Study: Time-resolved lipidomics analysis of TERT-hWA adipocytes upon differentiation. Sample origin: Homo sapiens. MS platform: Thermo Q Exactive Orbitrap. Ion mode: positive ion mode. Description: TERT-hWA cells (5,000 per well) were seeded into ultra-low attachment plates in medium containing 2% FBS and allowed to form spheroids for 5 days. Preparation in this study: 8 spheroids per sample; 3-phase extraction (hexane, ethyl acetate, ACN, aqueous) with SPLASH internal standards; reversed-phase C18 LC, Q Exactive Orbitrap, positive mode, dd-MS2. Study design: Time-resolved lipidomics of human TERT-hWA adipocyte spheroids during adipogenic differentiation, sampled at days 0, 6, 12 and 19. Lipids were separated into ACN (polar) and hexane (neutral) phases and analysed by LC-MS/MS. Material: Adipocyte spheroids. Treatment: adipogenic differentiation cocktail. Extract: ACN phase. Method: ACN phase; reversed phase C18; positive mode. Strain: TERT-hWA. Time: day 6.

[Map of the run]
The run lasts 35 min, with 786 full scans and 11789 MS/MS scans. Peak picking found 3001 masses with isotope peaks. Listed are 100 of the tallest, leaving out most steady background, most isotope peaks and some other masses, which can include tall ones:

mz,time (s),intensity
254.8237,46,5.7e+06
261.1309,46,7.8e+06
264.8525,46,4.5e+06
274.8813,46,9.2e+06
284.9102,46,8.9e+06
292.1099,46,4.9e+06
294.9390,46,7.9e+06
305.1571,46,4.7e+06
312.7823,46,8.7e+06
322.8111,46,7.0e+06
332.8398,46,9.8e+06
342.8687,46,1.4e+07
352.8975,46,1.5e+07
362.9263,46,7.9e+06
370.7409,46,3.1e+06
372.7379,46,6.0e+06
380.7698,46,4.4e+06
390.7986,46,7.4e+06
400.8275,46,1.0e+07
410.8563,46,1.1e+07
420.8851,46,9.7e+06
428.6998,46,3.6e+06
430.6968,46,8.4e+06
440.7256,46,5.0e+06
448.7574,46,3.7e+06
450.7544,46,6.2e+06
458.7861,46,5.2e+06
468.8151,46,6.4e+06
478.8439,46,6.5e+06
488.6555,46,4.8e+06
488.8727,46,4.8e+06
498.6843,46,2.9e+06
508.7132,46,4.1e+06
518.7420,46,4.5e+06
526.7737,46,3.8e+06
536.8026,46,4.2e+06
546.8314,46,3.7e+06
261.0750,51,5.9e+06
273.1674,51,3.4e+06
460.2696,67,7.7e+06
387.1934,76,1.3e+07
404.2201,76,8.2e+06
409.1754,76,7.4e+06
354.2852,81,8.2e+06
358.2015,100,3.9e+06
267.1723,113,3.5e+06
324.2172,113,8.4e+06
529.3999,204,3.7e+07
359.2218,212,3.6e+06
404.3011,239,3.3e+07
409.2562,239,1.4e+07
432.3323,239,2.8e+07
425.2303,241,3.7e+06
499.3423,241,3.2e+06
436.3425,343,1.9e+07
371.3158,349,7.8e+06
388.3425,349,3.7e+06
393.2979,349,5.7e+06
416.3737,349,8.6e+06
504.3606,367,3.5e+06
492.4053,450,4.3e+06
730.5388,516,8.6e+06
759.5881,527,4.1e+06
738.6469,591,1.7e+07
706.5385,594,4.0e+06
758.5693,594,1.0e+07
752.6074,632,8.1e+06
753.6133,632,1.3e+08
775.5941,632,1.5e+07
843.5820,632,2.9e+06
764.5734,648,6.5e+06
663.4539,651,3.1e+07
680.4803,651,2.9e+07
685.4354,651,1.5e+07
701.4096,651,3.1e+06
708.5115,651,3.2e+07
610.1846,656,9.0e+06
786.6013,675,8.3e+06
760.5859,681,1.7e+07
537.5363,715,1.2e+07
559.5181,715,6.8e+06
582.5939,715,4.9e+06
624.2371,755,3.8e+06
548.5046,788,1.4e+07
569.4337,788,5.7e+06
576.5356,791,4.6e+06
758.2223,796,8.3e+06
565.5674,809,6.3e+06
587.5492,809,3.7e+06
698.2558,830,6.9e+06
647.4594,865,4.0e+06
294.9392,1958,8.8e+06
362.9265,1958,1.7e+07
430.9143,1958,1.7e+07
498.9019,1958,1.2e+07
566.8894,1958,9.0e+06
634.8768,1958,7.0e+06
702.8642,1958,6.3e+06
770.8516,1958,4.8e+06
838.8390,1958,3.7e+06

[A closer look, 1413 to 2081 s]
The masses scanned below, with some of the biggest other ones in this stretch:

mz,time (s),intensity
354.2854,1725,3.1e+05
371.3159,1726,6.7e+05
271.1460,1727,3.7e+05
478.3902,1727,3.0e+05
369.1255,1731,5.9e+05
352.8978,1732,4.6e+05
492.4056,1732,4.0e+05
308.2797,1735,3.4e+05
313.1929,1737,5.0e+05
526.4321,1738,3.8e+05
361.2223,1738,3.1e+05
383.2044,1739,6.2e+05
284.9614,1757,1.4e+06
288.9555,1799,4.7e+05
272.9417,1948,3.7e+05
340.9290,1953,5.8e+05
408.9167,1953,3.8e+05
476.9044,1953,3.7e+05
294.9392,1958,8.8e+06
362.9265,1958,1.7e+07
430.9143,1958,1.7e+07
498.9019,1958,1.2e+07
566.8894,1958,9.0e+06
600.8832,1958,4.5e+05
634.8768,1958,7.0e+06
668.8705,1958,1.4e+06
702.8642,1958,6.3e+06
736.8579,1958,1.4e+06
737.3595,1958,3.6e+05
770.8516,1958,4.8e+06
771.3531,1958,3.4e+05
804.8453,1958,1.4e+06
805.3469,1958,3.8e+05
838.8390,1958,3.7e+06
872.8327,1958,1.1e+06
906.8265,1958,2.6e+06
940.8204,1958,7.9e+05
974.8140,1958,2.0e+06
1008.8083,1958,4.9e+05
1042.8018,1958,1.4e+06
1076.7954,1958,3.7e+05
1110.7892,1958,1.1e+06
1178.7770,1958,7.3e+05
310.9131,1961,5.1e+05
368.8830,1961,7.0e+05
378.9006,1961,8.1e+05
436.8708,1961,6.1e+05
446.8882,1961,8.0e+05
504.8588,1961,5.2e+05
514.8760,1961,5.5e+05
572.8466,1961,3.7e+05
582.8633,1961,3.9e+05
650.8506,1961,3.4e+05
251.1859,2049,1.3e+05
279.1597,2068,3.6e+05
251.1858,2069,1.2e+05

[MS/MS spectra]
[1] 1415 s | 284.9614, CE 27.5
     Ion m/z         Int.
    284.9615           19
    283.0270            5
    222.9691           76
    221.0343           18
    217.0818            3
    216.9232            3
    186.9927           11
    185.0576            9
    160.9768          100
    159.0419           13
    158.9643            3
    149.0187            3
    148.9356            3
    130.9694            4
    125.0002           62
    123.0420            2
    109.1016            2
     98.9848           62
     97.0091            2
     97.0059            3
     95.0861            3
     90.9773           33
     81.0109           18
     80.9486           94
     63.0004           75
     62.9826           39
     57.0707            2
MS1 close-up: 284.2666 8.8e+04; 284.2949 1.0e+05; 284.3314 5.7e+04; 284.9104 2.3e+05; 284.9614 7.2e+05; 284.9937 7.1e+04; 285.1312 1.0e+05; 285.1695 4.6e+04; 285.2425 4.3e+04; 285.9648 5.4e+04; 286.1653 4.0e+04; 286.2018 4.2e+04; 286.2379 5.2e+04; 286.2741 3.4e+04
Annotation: Best structure, with high confidence: Tris(2-chloroethyl) phosphate, O=P(OCCCl)(OCCCl)OCCCl (C6H12Cl3O4P, [M+H]+). Confidence 0.99. Class: Organic phosphoric acids and derivatives.
Chance of each structure for C6H12Cl3O4P [M+H]+: Tris(2-chloroethyl) phosphate, O=P(OCCCl)(OCCCl)OCCCl: 0.99 | not listed: 0.01

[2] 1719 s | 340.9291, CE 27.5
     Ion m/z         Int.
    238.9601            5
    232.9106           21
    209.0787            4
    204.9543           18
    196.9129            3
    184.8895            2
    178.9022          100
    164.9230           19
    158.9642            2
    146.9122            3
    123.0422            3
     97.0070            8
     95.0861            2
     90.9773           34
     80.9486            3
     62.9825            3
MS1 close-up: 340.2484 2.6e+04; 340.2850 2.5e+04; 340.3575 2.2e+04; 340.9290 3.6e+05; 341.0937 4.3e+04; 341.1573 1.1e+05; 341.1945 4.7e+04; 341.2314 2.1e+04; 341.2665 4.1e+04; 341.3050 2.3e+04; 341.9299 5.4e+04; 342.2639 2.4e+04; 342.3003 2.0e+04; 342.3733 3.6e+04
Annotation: Likely inorganic or metal-containing ion. Confidence 0.80.

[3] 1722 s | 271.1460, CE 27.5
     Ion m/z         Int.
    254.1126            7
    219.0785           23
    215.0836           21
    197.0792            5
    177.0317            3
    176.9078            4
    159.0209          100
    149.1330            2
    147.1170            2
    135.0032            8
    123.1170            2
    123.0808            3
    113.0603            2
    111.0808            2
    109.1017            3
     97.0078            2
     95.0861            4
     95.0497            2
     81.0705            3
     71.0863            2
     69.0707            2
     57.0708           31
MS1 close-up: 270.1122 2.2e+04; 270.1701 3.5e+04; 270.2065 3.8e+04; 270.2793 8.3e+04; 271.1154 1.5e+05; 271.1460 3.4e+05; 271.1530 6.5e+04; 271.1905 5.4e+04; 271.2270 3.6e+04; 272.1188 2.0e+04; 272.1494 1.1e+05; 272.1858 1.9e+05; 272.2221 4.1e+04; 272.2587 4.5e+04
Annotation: Tentative composition C14H24O3P+. The call may need more than this one scan. Confidence 0.72. The spectrum may be mixed.
Chance of each structure for C14H23O3P [M+H]+: (2,4-ditert-butylphenyl) dihydrogen phosphite, CC(C)(C)c1ccc(OP(O)O)c(C(C)(C)C)c1: 0.23 | not listed: 0.77
Assigned peaks: 57.0708 C4H9+ | 95.0861 C7H11+ | 159.0209 C6H8O3P+ | 215.0836 C10H16O3P+ (C4H8 lost)

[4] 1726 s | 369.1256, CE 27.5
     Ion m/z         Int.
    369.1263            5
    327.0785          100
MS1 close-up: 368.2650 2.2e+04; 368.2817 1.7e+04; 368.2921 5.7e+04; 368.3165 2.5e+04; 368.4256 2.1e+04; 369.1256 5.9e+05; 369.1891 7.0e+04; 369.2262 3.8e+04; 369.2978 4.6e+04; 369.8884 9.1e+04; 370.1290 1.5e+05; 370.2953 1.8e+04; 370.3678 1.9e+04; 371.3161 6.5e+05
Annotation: [M+H]+ of C21H21O4P; best candidate, uncertain: 2-Isopropylphenyl diphenyl phosphate, CC(C)c1ccccc1OP(=O)(Oc1ccccc1)Oc1ccccc1. Confidence 0.57. Class: Organic phosphoric acids and derivatives.
Chance of each structure for C21H21O4P [M+H]+: 2-Isopropylphenyl diphenyl phosphate, CC(C)c1ccccc1OP(=O)(Oc1ccccc1)Oc1ccccc1: 0.57 | diphenyl (4-propan-2-ylphenyl) phosphate, CC(C)c1ccc(OP(=O)(Oc2ccccc2)Oc2ccccc2)cc1: 0.16 | not listed: 0.27
Assigned peaks: 327.0785 C18H16O4P+ (C3H6 lost) | 369.1263 C21H22O4P+ precursor

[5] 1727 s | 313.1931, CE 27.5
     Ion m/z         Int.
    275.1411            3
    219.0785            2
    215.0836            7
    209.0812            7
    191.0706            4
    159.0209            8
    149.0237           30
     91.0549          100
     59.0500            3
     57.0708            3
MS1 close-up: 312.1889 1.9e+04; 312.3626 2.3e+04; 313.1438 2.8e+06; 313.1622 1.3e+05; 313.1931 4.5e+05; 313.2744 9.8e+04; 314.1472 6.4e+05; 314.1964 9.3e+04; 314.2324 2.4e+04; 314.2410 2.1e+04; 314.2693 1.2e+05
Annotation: Small ions: 91.0549 C7H7+. Possible markers: 91.0549 (benzyl or tropylium). Candidate ion formulas, none certain: C17H30O3P+ 0.37. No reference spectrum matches. The spectrum may be mixed.

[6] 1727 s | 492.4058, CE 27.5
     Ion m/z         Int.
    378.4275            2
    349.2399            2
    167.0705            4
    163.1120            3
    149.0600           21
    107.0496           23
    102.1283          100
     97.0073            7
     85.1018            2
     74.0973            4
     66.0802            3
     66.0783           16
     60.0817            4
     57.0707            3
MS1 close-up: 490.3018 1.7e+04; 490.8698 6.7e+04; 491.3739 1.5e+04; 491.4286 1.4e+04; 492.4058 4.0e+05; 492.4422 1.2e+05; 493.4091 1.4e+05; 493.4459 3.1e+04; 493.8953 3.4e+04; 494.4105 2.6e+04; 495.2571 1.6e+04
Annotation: Tentative composition C30H54NO4+. Confidence 0.88.
Assigned peaks: 107.0496 C7H7O+ | 149.0600 C9H9O2+

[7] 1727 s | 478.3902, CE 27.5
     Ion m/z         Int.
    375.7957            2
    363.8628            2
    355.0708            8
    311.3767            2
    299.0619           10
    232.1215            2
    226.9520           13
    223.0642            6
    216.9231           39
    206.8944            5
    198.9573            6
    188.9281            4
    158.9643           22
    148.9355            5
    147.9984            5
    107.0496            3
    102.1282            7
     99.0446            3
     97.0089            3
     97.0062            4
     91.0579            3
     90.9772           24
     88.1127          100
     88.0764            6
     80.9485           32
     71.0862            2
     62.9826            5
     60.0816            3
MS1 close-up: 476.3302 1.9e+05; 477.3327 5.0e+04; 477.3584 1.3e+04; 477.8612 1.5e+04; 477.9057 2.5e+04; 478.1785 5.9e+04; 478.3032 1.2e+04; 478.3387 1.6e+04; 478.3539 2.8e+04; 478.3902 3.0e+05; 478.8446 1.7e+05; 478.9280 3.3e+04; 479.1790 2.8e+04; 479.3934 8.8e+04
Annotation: Small ions: 102.1282 C6H16N+, 88.1127 C5H14N+. Formula: undetermined. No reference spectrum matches. The spectrum may be mixed.

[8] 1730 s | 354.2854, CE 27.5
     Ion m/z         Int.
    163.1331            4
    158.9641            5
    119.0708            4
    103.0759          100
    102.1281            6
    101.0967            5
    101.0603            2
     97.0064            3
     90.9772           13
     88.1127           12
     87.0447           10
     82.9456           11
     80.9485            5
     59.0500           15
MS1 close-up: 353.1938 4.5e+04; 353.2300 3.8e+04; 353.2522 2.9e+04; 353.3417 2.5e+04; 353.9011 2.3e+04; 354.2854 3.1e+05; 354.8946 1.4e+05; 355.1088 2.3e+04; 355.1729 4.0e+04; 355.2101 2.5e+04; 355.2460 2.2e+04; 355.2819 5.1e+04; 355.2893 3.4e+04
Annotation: [M+NH4]+ of C17H36O6; best candidate, uncertain: CCCCOCCOCCOCOCCOCCOCCCC. Confidence 0.61.
Chance of each structure for C17H36O6 [M+NH4]+: CCCCOCCOCCOCOCCOCCOCCCC: 0.61 | not listed: 0.39
Assigned peaks: 59.0500 C3H7O+ | 87.0447 C4H7O2+ | 101.0967 C6H13O+ | 103.0759 C5H11O2+

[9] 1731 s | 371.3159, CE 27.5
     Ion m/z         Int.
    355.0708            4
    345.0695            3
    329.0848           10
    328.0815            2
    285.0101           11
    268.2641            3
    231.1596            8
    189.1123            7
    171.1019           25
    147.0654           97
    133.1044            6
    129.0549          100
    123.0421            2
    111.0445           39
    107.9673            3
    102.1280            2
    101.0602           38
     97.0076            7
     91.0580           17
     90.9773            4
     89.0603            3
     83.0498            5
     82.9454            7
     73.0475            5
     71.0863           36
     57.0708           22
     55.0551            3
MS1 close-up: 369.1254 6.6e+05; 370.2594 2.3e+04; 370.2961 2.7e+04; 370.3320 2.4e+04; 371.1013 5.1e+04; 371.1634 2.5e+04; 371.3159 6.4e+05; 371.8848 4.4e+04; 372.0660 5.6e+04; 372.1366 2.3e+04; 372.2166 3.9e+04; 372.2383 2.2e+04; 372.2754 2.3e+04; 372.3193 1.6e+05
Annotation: Likely Di(2-ethylhexyl) adipate, CCCCC(CC)COC(=O)CCCCC(=O)OCC(CC)CCCC (C22H42O4, [M+H]+). Confidence 0.85. Class: Fatty Acyls.
Chance of each structure for C22H42O4 [M+H]+: Di(2-ethylhexyl) adipate, CCCCC(CC)COC(=O)CCCCC(=O)OCC(CC)CCCC: 0.85 | not listed: 0.15
Assigned peaks: 57.0708 C4H9+ (piece *CCCC) | 71.0863 C5H11+ | 83.0498 C5H7O+ | 101.0602 C5H9O2+ | 111.0445 C6H7O2+ | 129.0549 C6H9O3+ | 147.0654 C6H11O4+ | 171.1019 C9H15O3+ | 189.1123 C9H17O4+ | 231.1596 C12H23O4+

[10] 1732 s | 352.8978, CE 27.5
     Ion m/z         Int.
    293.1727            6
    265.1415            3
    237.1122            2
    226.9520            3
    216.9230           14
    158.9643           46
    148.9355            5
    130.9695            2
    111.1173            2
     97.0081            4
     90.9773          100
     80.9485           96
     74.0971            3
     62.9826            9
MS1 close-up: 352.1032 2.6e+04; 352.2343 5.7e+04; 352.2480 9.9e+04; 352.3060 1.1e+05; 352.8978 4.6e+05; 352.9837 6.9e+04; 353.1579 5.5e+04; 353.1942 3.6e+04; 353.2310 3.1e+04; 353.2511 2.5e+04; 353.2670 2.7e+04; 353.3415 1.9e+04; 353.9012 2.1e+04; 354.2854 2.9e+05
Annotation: Likely inorganic or metal-containing ion. Confidence 0.80.

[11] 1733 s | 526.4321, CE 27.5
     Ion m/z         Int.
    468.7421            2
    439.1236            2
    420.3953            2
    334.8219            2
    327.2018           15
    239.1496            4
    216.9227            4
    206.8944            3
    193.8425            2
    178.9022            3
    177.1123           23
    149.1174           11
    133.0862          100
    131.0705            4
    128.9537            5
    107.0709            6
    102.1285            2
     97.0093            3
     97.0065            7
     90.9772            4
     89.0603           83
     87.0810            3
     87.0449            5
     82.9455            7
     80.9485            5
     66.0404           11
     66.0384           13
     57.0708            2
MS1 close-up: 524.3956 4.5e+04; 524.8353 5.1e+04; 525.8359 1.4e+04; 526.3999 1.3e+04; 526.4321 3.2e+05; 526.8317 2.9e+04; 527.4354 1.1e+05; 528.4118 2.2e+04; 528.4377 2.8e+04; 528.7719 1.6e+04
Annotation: Likely formula C27H56O8 ([M+NH4]+, ion C27H60NO8+). Confidence 0.89. Class: Organooxygen compounds.
Chance of each structure for C27H56O8 [M+NH4]+: CCCCCCCCCCCCCOCCOCCOCCOCCOCCOCCOCCO: 0.27 | CC(C)CCCCCCCCCCOCCOCCOCCOCCOCCOCCOCCO: 0.07 | CCCCCCCCCCCC(C)OCCOCCOCCOCCOCCOCCOCCO (in silico): 0.04 | not listed: 0.62
Assigned peaks: 87.0449 C4H7O2+ | 107.0709 C4H11O3+ | 149.1174 C7H17O3+ | 327.2018 C14H31O8+

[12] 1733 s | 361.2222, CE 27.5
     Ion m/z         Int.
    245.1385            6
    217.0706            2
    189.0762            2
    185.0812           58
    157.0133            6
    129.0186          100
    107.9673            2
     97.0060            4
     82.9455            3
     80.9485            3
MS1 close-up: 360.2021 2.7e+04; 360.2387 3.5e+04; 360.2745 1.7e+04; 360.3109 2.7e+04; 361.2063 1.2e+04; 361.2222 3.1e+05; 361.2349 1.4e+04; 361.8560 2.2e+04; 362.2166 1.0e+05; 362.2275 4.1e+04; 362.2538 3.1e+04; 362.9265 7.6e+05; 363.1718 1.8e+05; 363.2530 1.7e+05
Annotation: Likely Tributyl citrate, CCCCOC(=O)CC(O)(CC(=O)OCCCC)C(=O)OCCCC (C18H32O7, [M+H]+). Confidence 0.82. Class: Carboxylic acids and derivatives.
Chance of each structure for C18H32O7 [M+H]+: Tributyl citrate, CCCCOC(=O)CC(O)(CC(=O)OCCCC)C(=O)OCCCC: 0.82 | tris(2-methylpropyl) 2-hydroxypropane-1,2,3-tricarboxylate, CC(C)COC(=O)CC(O)(CC(=O)OCC(C)C)C(=O)OCC(C)C: 0.05 | not listed: 0.13
Assigned peaks: 129.0186 C5H5O4+ | 157.0133 C6H5O5+ | 185.0812 C9H13O4+ | 245.1385 C12H21O5+ (piece *C(O)(CC(=O)OCCCC)C(=O)OCCCC)

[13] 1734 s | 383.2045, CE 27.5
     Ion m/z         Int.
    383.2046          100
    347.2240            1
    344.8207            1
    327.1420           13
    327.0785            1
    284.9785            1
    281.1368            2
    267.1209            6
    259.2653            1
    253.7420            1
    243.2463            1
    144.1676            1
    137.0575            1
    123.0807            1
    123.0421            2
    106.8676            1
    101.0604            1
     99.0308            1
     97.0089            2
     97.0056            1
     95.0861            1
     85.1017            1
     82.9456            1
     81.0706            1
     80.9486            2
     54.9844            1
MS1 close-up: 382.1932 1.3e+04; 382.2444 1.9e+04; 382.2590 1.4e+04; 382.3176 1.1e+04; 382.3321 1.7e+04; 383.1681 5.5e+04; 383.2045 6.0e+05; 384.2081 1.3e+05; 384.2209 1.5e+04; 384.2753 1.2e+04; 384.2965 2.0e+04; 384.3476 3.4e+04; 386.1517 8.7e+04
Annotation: Likely Tributyl citrate, CCCCOC(=O)CC(O)(CC(=O)OCCCC)C(=O)OCCCC (C18H32O7, [M+Na]+). Confidence 0.82. Class: Carboxylic acids and derivatives.
Chance of each structure for C18H32O7 [M+Na]+: Tributyl citrate, CCCCOC(=O)CC(O)(CC(=O)OCCCC)C(=O)OCCCC: 0.82 | tris(2-methylpropyl) 2-hydroxypropane-1,2,3-tricarboxylate, CC(C)COC(=O)CC(O)(CC(=O)OCC(C)C)C(=O)OCC(C)C: 0.05 | not listed: 0.13
Assigned peaks: 81.0706 C6H9+ | 85.1017 C6H13+ | 95.0861 C7H11+ | 101.0604 C5H9O2+ (piece *C(=O)OCCCC) | 123.0421 C5H8NaO2+ | 123.0807 C8H11O+ | 137.0575 C6H10NaO2+ | 267.1209 C12H20NaO5+ | 281.1368 C13H22NaO5+ | 327.1420 C14H24NaO7+ (C4H8 lost) | 383.2046 C18H32NaO7+ precursor

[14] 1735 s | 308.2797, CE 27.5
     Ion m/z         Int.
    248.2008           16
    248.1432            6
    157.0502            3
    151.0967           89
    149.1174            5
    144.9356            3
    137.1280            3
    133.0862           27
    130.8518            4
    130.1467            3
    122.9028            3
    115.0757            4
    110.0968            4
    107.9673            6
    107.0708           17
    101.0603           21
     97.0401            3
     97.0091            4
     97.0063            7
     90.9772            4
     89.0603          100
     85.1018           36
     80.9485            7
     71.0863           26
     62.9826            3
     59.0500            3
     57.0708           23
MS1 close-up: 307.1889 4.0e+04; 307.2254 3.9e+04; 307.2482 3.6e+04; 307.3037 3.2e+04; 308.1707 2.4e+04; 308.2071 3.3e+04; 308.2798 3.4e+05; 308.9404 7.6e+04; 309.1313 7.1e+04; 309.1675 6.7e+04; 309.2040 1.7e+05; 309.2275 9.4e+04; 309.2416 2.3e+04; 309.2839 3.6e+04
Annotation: [M+NH4]+ of C16H34O4; a weak lead is 2-[2-(2-decoxyethoxy)ethoxy]ethanol, CCCCCCCCCCOCCOCCOCCO or something close to it. Confidence 0.51. Class: Organooxygen compounds.
Chance of each structure for C16H34O4 [M+NH4]+: 2-[2-(2-decoxyethoxy)ethoxy]ethanol, CCCCCCCCCCOCCOCCOCCO: 0.39 | 2-[2-(2-decan-2-yloxyethoxy)ethoxy]ethanol, CCCCCCCCC(C)OCCOCCOCCO: 0.18 | not listed: 0.43
Assigned peaks: 57.0708 C4H9+ | 71.0863 C5H11+ | 85.1018 C6H13+ | 101.0603 C5H9O2+ | 107.0708 C4H11O3+ | 115.0757 C6H11O2+ | 149.1174 C7H17O3+ | 151.0967 C6H15O4+

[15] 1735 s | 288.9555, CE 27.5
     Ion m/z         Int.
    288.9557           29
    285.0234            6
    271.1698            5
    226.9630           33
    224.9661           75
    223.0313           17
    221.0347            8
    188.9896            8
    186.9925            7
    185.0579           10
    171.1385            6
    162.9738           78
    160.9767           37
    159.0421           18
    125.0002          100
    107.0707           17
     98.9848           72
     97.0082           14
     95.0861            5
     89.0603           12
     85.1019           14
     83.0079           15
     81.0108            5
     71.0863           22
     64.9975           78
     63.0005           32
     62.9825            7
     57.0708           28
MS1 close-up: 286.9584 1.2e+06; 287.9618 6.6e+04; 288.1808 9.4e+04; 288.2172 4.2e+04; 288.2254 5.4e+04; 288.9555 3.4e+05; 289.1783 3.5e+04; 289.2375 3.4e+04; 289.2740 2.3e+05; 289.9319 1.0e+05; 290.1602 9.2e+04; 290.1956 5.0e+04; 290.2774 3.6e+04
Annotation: Formula: undetermined. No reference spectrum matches. The spectrum may be mixed.

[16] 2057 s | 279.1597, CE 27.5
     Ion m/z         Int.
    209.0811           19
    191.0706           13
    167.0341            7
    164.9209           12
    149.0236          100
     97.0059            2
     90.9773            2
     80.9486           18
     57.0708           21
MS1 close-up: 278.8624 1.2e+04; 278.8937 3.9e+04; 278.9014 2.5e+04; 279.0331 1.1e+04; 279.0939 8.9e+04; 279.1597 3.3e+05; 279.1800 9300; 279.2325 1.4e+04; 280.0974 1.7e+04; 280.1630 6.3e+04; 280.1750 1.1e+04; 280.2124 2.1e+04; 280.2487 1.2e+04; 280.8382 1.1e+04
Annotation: Likely formula C16H22O4 ([M+H]+, ion C16H23O4+). Confidence 0.94. Class: Benzene and substituted derivatives.
Chance of each structure for C16H22O4 [M+H]+: 2-O-pentan-2-yl 1-O-propyl benzene-1,2-dicarboxylate, CCCOC(=O)c1ccccc1C(=O)OC(C)CCC: 0.06 | Dibutyl phthalate, CCCCOC(=O)c1ccccc1C(=O)OCCCC: 0.04 | Diisobutyl phthalate, CC(C)COC(=O)c1ccccc1C(=O)OCC(C)C: 0.03 | not listed: 0.87
Assigned peaks: 57.0708 C4H9+ | 149.0236 C8H5O3+ | 167.0341 C8H7O4+ | 191.0706 C11H11O3+ (C5H12O lost) | 209.0811 C11H13O4+ (C5H10 lost)

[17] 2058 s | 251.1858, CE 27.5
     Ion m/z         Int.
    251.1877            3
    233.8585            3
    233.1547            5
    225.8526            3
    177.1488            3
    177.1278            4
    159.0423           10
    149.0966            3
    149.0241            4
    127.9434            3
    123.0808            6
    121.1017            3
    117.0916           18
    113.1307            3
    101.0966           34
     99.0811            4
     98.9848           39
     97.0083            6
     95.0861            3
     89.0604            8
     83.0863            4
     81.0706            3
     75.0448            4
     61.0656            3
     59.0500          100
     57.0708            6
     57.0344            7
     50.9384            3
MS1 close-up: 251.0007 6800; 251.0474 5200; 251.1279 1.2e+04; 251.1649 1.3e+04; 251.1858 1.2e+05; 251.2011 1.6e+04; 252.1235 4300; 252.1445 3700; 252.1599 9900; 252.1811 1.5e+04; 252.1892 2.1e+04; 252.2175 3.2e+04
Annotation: Likely formula C12H26O5 ([M+H]+, ion C12H27O5+). Confidence 0.96. Class: Organooxygen compounds.
Chance of each structure for C12H26O5 [M+H]+: Tetrapropylene glycol, CC(O)COC(C)COC(C)COC(C)CO: 0.31 | 1-[2-[2-(2-hydroxypropoxy)propoxy]propoxy]propan-2-ol, CC(O)COCC(C)OCC(C)OCC(C)O: 0.06 | 3-[3-[3-(3-hydroxypropoxy)propoxy]propoxy]propan-1-ol, OCCCOCCCOCCCOCCCO: 0.05 | CC(O)COC(C)COCC(C)OCC(C)O: 0.03 | not listed: 0.55
Assigned peaks: 57.0344 C3H5O+ | 57.0708 C4H9+ | 59.0500 C3H7O+ | 75.0448 C3H7O2+ | 89.0604 C4H9O2+ | 101.0966 C6H13O+ | 117.0916 C6H13O2+ | 123.0808 C8H11O+ | 251.1877 C12H27O5+ precursor

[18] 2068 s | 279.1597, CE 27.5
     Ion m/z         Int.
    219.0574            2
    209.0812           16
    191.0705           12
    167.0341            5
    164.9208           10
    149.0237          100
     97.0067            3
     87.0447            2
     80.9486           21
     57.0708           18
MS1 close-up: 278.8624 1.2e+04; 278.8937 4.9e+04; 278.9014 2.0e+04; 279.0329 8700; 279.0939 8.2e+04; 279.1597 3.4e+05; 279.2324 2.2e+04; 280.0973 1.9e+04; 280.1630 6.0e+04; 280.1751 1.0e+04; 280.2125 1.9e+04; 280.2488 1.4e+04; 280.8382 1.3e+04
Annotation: Likely formula C16H22O4 ([M+H]+, ion C16H23O4+). Confidence 0.94. Class: Benzene and substituted derivatives.
Chance of each structure for C16H22O4 [M+H]+: 2-O-pentan-2-yl 1-O-propyl benzene-1,2-dicarboxylate, CCCOC(=O)c1ccccc1C(=O)OC(C)CCC: 0.05 | Dibutyl phthalate, CCCCOC(=O)c1ccccc1C(=O)OCCCC: 0.04 | Diisobutyl phthalate, CC(C)COC(=O)c1ccccc1C(=O)OCC(C)C: 0.03 | not listed: 0.88
Assigned peaks: 57.0708 C4H9+ | 149.0237 C8H5O3+ | 167.0341 C8H7O4+ | 191.0705 C11H11O3+ (C5H12O lost) | 209.0812 C11H13O4+ (C5H10 lost)

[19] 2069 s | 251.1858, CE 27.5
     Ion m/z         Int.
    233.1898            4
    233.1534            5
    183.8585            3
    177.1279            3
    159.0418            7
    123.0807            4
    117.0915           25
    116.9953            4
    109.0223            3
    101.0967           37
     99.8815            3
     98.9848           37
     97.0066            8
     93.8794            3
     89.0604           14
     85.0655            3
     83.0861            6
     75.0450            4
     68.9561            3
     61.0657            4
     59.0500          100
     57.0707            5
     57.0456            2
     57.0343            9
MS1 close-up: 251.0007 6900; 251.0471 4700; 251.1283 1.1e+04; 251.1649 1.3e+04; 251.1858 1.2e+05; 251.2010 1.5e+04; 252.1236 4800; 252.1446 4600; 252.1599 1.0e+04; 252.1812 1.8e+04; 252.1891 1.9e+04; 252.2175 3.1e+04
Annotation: Likely formula C12H26O5 ([M+H]+, ion C12H27O5+). Confidence 0.96. Class: Organooxygen compounds.
Chance of each structure for C12H26O5 [M+H]+: Tetrapropylene glycol, CC(O)COC(C)COC(C)COC(C)CO: 0.31 | 1-[2-[2-(2-hydroxypropoxy)propoxy]propoxy]propan-2-ol, CC(O)COCC(C)OCC(C)OCC(C)O: 0.06 | 3-[3-[3-(3-hydroxypropoxy)propoxy]propoxy]propan-1-ol, OCCCOCCCOCCCOCCCO: 0.05 | CC(O)COC(C)COCC(C)OCC(C)O: 0.03 | not listed: 0.55
Assigned peaks: 57.0343 C3H5O+ | 57.0707 C4H9+ | 59.0500 C3H7O+ | 61.0657 C3H9O+ | 75.0450 C3H7O2+ | 83.0861 C6H11+ | 89.0604 C4H9O2+ | 101.0967 C6H13O+ | 117.0915 C6H13O2+ | 123.0807 C8H11O+

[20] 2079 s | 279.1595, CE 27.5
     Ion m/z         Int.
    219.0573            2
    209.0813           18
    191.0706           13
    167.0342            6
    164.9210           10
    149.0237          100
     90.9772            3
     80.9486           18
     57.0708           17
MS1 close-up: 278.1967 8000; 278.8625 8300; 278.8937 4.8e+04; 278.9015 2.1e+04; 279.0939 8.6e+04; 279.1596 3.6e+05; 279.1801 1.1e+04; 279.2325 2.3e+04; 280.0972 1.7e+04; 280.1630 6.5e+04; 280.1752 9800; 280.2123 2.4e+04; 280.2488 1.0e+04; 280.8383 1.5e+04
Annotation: Likely formula C16H22O4 ([M+H]+, ion C16H23O4+). Confidence 0.94. Class: Benzene and substituted derivatives.
Chance of each structure for C16H22O4 [M+H]+: 2-O-pentan-2-yl 1-O-propyl benzene-1,2-dicarboxylate, CCCOC(=O)c1ccccc1C(=O)OC(C)CCC: 0.05 | Dibutyl phthalate, CCCCOC(=O)c1ccccc1C(=O)OCCCC: 0.04 | Diisobutyl phthalate, CC(C)COC(=O)c1ccccc1C(=O)OCC(C)C: 0.03 | not listed: 0.88
Assigned peaks: 57.0708 C4H9+ | 149.0237 C8H5O3+ | 167.0342 C8H7O4+ | 191.0706 C11H11O3+ (C5H12O lost) | 209.0813 C11H13O4+ (C5H10 lost)

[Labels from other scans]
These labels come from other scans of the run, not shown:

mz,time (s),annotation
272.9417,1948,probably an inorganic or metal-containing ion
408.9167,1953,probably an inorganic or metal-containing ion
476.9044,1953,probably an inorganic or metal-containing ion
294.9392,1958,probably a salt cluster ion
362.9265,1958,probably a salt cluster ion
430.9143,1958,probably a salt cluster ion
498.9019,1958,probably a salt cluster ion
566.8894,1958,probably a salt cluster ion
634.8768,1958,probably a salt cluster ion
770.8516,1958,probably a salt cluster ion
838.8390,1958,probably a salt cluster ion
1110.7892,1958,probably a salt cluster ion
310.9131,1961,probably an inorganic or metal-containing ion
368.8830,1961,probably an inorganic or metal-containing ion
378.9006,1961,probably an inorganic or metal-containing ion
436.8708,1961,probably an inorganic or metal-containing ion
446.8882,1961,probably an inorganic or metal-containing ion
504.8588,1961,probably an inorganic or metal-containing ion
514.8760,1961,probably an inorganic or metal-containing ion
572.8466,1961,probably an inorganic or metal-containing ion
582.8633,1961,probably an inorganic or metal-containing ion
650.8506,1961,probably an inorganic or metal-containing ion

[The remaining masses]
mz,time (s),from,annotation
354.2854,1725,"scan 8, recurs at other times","tentatively CCCCOCCOCCOCOCCOCCOCCCC, C17H36O6 [M+NH4]+, usually a lab contaminant (perhaps background, or a peak's tail)"
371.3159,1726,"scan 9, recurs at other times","likely Di(2-ethylhexyl) adipate, C22H42O4 [M+H]+, usually a lab contaminant (perhaps background, or a peak's tail)"
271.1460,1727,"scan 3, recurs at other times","tentatively C14H24O3P+ (the spectrum may be mixed) (perhaps background, or a peak's tail)"
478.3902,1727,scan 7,unassigned
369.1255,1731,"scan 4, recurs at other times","tentatively 2-Isopropylphenyl diphenyl phosphate, C21H21O4P [M+H]+, usually a lab contaminant (perhaps background, or a peak's tail)"
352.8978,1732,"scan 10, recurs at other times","probably an inorganic or metal-containing ion (perhaps background, or a peak's tail)"
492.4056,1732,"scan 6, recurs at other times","tentatively C30H54NO4+ (perhaps background, or a peak's tail)"
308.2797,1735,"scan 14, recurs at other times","tentatively 2-[2-(2-decoxyethoxy)ethoxy]ethanol or an isomer, C16H34O4 [M+NH4]+, usually a lab contaminant (perhaps background, or a peak's tail)"
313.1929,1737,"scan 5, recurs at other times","unassigned (perhaps background, or a peak's tail)"
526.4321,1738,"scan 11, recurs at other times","probably C27H56O8 [M+NH4]+ (perhaps background, or a peak's tail)"
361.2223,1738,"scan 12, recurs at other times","likely Tributyl citrate, C18H32O7 [M+H]+, usually a lab contaminant (perhaps background, or a peak's tail)"
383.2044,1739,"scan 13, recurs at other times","likely Tributyl citrate, C18H32O7 [M+Na]+, usually a lab contaminant (perhaps background, or a peak's tail)"
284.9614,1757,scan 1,"Tris(2-chloroethyl) phosphate, C6H12Cl3O4P [M+H]+, usually a lab contaminant"
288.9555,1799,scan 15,unassigned
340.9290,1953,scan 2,probably an inorganic or metal-containing ion
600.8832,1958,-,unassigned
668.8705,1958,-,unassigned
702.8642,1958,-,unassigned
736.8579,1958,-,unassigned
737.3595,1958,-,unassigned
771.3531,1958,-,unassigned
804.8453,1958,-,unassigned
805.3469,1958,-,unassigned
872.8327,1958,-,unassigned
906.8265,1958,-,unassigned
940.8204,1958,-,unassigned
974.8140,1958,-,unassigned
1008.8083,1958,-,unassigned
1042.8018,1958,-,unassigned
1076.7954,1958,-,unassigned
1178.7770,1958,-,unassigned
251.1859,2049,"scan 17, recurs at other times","probably C12H26O5 [M+H]+ (perhaps background, or a peak's tail)"
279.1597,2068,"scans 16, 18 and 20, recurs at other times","probably C16H22O4 [M+H]+ (perhaps background, or a peak's tail)"
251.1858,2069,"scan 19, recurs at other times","probably C12H26O5 [M+H]+ (perhaps background, or a peak's tail)"